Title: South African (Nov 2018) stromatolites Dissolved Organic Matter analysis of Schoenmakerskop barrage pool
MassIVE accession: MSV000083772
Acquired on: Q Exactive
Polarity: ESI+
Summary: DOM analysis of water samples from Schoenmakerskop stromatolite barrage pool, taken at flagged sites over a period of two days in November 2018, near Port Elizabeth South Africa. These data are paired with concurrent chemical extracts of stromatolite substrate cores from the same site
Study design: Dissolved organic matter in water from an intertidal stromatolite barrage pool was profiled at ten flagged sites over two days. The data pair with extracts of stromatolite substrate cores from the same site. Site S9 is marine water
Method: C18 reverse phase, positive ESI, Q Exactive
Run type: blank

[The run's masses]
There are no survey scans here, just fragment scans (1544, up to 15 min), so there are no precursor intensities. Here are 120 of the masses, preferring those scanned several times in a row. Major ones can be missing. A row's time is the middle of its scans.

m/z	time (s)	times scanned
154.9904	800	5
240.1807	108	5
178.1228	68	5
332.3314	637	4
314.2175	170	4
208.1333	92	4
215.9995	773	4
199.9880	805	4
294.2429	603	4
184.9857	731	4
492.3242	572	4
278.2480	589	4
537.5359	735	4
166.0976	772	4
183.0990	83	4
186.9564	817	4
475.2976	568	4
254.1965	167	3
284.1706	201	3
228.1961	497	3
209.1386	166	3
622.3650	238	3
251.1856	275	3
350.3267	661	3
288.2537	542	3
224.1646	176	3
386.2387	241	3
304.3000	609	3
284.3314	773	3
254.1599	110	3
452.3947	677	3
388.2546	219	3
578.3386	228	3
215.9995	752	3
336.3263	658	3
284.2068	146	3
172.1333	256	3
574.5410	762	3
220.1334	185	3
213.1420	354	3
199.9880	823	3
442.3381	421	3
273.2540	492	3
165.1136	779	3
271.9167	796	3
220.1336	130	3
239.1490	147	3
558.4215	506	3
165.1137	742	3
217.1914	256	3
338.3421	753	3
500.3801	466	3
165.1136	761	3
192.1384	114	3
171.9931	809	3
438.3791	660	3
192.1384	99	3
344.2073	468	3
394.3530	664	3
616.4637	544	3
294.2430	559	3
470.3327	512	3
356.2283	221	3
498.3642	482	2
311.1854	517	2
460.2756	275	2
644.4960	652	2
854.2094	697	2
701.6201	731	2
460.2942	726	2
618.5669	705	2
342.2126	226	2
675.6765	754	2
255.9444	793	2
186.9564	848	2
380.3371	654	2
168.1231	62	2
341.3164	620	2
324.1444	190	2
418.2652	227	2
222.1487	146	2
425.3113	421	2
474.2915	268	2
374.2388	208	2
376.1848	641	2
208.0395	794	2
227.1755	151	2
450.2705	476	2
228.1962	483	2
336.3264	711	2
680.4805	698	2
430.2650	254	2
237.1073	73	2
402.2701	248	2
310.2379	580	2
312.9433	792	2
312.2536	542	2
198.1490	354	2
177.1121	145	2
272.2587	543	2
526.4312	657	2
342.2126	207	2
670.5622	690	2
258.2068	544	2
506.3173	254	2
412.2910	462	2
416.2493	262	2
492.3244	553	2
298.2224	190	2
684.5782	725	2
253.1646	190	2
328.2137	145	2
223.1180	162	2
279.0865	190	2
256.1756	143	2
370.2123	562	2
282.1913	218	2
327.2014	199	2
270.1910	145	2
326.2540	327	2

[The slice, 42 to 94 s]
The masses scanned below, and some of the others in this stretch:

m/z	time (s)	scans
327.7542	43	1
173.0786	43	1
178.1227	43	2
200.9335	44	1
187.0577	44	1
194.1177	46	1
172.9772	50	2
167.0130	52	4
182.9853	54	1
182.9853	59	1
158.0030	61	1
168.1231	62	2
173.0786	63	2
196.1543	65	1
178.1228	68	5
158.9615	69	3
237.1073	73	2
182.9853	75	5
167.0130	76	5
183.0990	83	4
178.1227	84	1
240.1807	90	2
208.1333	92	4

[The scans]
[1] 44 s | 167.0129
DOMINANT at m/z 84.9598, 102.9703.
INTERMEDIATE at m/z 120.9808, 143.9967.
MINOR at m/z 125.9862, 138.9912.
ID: Likely inorganic or metal-containing ion. (p = 0.80)

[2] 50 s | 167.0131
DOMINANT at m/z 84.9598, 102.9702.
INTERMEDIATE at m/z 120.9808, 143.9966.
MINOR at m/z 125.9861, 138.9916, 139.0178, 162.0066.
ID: Likely inorganic or metal-containing ion. (p = 0.80)

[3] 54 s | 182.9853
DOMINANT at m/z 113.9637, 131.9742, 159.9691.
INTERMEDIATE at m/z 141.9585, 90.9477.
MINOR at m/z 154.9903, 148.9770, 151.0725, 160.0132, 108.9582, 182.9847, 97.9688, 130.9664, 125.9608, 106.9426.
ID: Likely inorganic or metal-containing ion. (p = 0.80)

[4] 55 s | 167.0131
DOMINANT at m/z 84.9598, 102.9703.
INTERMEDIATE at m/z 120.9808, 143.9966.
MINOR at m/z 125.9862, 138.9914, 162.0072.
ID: Likely inorganic or metal-containing ion. (p = 0.80)

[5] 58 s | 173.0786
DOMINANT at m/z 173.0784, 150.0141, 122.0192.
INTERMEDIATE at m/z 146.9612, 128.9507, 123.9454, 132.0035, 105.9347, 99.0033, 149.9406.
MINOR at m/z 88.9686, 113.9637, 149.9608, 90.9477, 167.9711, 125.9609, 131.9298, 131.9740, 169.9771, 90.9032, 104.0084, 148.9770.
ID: Tentative composition C6H14NaO4+. This scan alone may not settle the call. Much of the strong signal is not assigned to this ion.

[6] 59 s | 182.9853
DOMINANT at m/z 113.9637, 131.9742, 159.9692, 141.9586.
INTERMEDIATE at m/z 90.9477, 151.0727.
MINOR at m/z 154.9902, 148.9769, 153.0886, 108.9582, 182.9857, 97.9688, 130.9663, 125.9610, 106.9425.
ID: Likely inorganic or metal-containing ion. (p = 0.80)

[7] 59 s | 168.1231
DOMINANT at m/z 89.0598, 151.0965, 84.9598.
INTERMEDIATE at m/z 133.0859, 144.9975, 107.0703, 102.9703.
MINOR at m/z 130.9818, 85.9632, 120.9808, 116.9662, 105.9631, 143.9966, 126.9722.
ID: Mass differences fit NH3 to 151.0965, H2O + NH3 to 133.0859. [M+NH4]+ of C6H14O4, probably Triethylene glycol, OCCOCCOCCO. (p = 0.81). Likely class: Organooxygen compounds.
Candidates for C6H14O4 [M+NH4]+, with the chance of each:
  Triethylene glycol, OCCOCCOCCO, p=81%
  other, p=19%

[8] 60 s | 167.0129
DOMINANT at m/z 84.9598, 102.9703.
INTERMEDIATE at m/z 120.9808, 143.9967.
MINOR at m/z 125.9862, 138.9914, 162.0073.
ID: Likely inorganic or metal-containing ion. (p = 0.80)

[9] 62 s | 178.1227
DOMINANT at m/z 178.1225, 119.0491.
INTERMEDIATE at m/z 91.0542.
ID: Mass differences fit C3H9N to 119.0491. Composition C11H16NO+; not identified further. (p = 1.00)

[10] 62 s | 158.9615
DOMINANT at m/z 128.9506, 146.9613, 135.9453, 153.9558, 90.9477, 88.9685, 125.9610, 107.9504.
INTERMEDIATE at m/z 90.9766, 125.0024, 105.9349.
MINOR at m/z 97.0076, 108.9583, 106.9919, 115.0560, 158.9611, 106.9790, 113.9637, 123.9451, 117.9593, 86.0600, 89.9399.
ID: Likely salt cluster ion. (p = 0.80)

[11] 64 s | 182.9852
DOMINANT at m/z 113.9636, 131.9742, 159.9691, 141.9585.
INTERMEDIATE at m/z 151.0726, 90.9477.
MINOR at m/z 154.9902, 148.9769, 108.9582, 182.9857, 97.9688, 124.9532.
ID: Likely inorganic or metal-containing ion. (p = 0.80)

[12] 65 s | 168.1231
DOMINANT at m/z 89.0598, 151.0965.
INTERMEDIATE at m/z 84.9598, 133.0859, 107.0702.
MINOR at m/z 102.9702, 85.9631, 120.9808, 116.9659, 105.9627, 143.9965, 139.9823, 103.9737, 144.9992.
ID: Mass differences fit NH3 to 151.0965, H2O + NH3 to 133.0859. [M+NH4]+ of C6H14O4, probably Triethylene glycol, OCCOCCOCCO. (p = 0.81). Likely class: Organooxygen compounds.
Candidates for C6H14O4 [M+NH4]+, with the chance of each:
  Triethylene glycol, OCCOCCOCCO, p=81%
  other, p=19%

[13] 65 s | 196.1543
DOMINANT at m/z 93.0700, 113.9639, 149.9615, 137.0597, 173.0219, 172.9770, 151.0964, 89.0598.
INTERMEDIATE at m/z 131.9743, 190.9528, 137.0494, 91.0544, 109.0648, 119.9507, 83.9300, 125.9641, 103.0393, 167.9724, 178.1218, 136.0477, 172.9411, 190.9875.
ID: Mass differences fit C2H7N to 151.0964. Tentative composition C8H22NO4+. This scan alone may not settle the call.

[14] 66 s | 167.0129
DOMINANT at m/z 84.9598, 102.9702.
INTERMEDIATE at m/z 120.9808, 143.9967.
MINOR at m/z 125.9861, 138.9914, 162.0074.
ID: Likely inorganic or metal-containing ion. (p = 0.80)

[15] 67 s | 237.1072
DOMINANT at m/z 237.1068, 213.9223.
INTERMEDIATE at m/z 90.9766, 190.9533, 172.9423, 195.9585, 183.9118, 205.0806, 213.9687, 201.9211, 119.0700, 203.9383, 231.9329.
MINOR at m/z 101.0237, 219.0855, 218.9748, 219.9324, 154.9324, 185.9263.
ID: Mass differences fit CH4O to 205.0806. Fragments with one fitting formula: 119.0700 C5H11O3+, 101.0237 C4H5O3+. No formula scored well. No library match.

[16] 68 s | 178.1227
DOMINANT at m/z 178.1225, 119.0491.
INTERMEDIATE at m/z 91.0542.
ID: Mass differences fit C3H9N to 119.0491. Composition C11H16NO+; not identified further. (p = 1.00)

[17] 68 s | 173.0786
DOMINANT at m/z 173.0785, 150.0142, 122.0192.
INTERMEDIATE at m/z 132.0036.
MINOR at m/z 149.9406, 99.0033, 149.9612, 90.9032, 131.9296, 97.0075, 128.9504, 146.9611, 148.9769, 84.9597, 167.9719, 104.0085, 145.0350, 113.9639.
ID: Elutes with scan 7, and together they fit one molecule, C6H14O4, as [M+NH4]+ there and [M+Na]+ here. So this ion is probably C6H14NaO4+.

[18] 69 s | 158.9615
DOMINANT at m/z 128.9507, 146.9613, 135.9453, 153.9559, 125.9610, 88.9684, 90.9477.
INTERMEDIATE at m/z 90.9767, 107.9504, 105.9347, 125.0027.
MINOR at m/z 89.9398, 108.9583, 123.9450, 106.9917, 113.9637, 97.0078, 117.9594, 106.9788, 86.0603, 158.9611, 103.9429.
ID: Likely salt cluster ion. (p = 0.80)

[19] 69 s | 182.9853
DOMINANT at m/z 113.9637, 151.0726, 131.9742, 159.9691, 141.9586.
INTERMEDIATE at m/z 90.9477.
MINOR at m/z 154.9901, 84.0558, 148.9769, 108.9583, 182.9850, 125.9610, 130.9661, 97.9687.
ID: Likely inorganic or metal-containing ion. (p = 0.80)

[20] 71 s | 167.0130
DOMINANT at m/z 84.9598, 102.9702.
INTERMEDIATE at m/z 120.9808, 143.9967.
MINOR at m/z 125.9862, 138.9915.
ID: Likely inorganic or metal-containing ion. (p = 0.80)

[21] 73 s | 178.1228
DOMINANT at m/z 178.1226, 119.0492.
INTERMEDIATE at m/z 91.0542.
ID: Mass differences fit C3H9N to 119.0492. Composition C11H16NO+; not identified further. (p = 1.00)

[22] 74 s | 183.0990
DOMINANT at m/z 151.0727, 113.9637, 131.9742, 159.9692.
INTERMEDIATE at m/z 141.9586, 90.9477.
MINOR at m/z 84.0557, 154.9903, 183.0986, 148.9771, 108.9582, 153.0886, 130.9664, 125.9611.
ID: Mass differences fit CH4O to 151.0727. Tentative composition C6H11N6O+. This spectrum alone may not be enough to confirm it. Much of the strong signal is not assigned to this ion.

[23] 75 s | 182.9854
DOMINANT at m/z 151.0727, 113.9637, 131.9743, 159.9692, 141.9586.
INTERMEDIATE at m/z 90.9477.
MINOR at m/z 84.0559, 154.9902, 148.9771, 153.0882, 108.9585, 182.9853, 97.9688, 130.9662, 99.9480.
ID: Probably not a sample metabolite as such: iron adduct ion, FeC5H7N2O2+. (p = 0.52)

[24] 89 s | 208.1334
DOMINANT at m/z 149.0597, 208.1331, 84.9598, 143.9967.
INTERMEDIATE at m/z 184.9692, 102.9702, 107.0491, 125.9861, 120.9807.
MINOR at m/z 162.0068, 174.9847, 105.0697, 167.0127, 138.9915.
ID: Mass differences fit C3H9N to 149.0597. Tentative composition C12H18NO2+. This spectrum alone may not be enough to confirm it. (p = 0.84)

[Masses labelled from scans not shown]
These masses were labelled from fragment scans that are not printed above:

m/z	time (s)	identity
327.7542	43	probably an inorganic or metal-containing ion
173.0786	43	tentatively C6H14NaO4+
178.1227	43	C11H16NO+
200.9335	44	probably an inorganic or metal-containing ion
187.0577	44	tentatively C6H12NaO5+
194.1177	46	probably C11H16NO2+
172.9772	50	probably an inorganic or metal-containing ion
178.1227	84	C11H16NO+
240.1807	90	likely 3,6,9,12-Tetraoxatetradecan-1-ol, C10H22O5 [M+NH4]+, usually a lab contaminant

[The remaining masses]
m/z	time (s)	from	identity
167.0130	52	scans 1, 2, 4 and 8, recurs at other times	probably an inorganic or metal-containing ion (perhaps background, or a peak's tail)
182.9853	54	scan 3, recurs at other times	probably an inorganic or metal-containing ion (perhaps background, or a peak's tail)
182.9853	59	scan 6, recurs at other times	probably an inorganic or metal-containing ion (perhaps background, or a peak's tail)
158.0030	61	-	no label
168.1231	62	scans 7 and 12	likely Triethylene glycol, C6H14O4 [M+NH4]+, usually a lab contaminant
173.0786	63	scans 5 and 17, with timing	probably [M+Na]+ of the molecule that gives 168.1231 (likely Triethylene glycol), usually a lab contaminant
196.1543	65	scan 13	tentatively C8H22NO4+
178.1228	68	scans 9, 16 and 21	C11H16NO+
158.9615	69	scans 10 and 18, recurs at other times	probably a salt cluster ion (perhaps background, or a peak's tail)
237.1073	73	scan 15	no label
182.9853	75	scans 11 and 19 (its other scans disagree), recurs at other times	probably an inorganic or metal-containing ion (perhaps background, or a peak's tail)
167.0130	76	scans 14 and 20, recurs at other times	probably an inorganic or metal-containing ion (perhaps background, or a peak's tail)
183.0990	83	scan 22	tentatively C6H11N6O+ (the spectrum may be mixed)
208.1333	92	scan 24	tentatively C12H18NO2+

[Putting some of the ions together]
- At 62 s, 2 masses probably come from one molecule, likely Triethylene glycol (C6H14O4), usually a lab contaminant: 168.1231 [M+NH4]+ and 173.0786 [M+Na]+.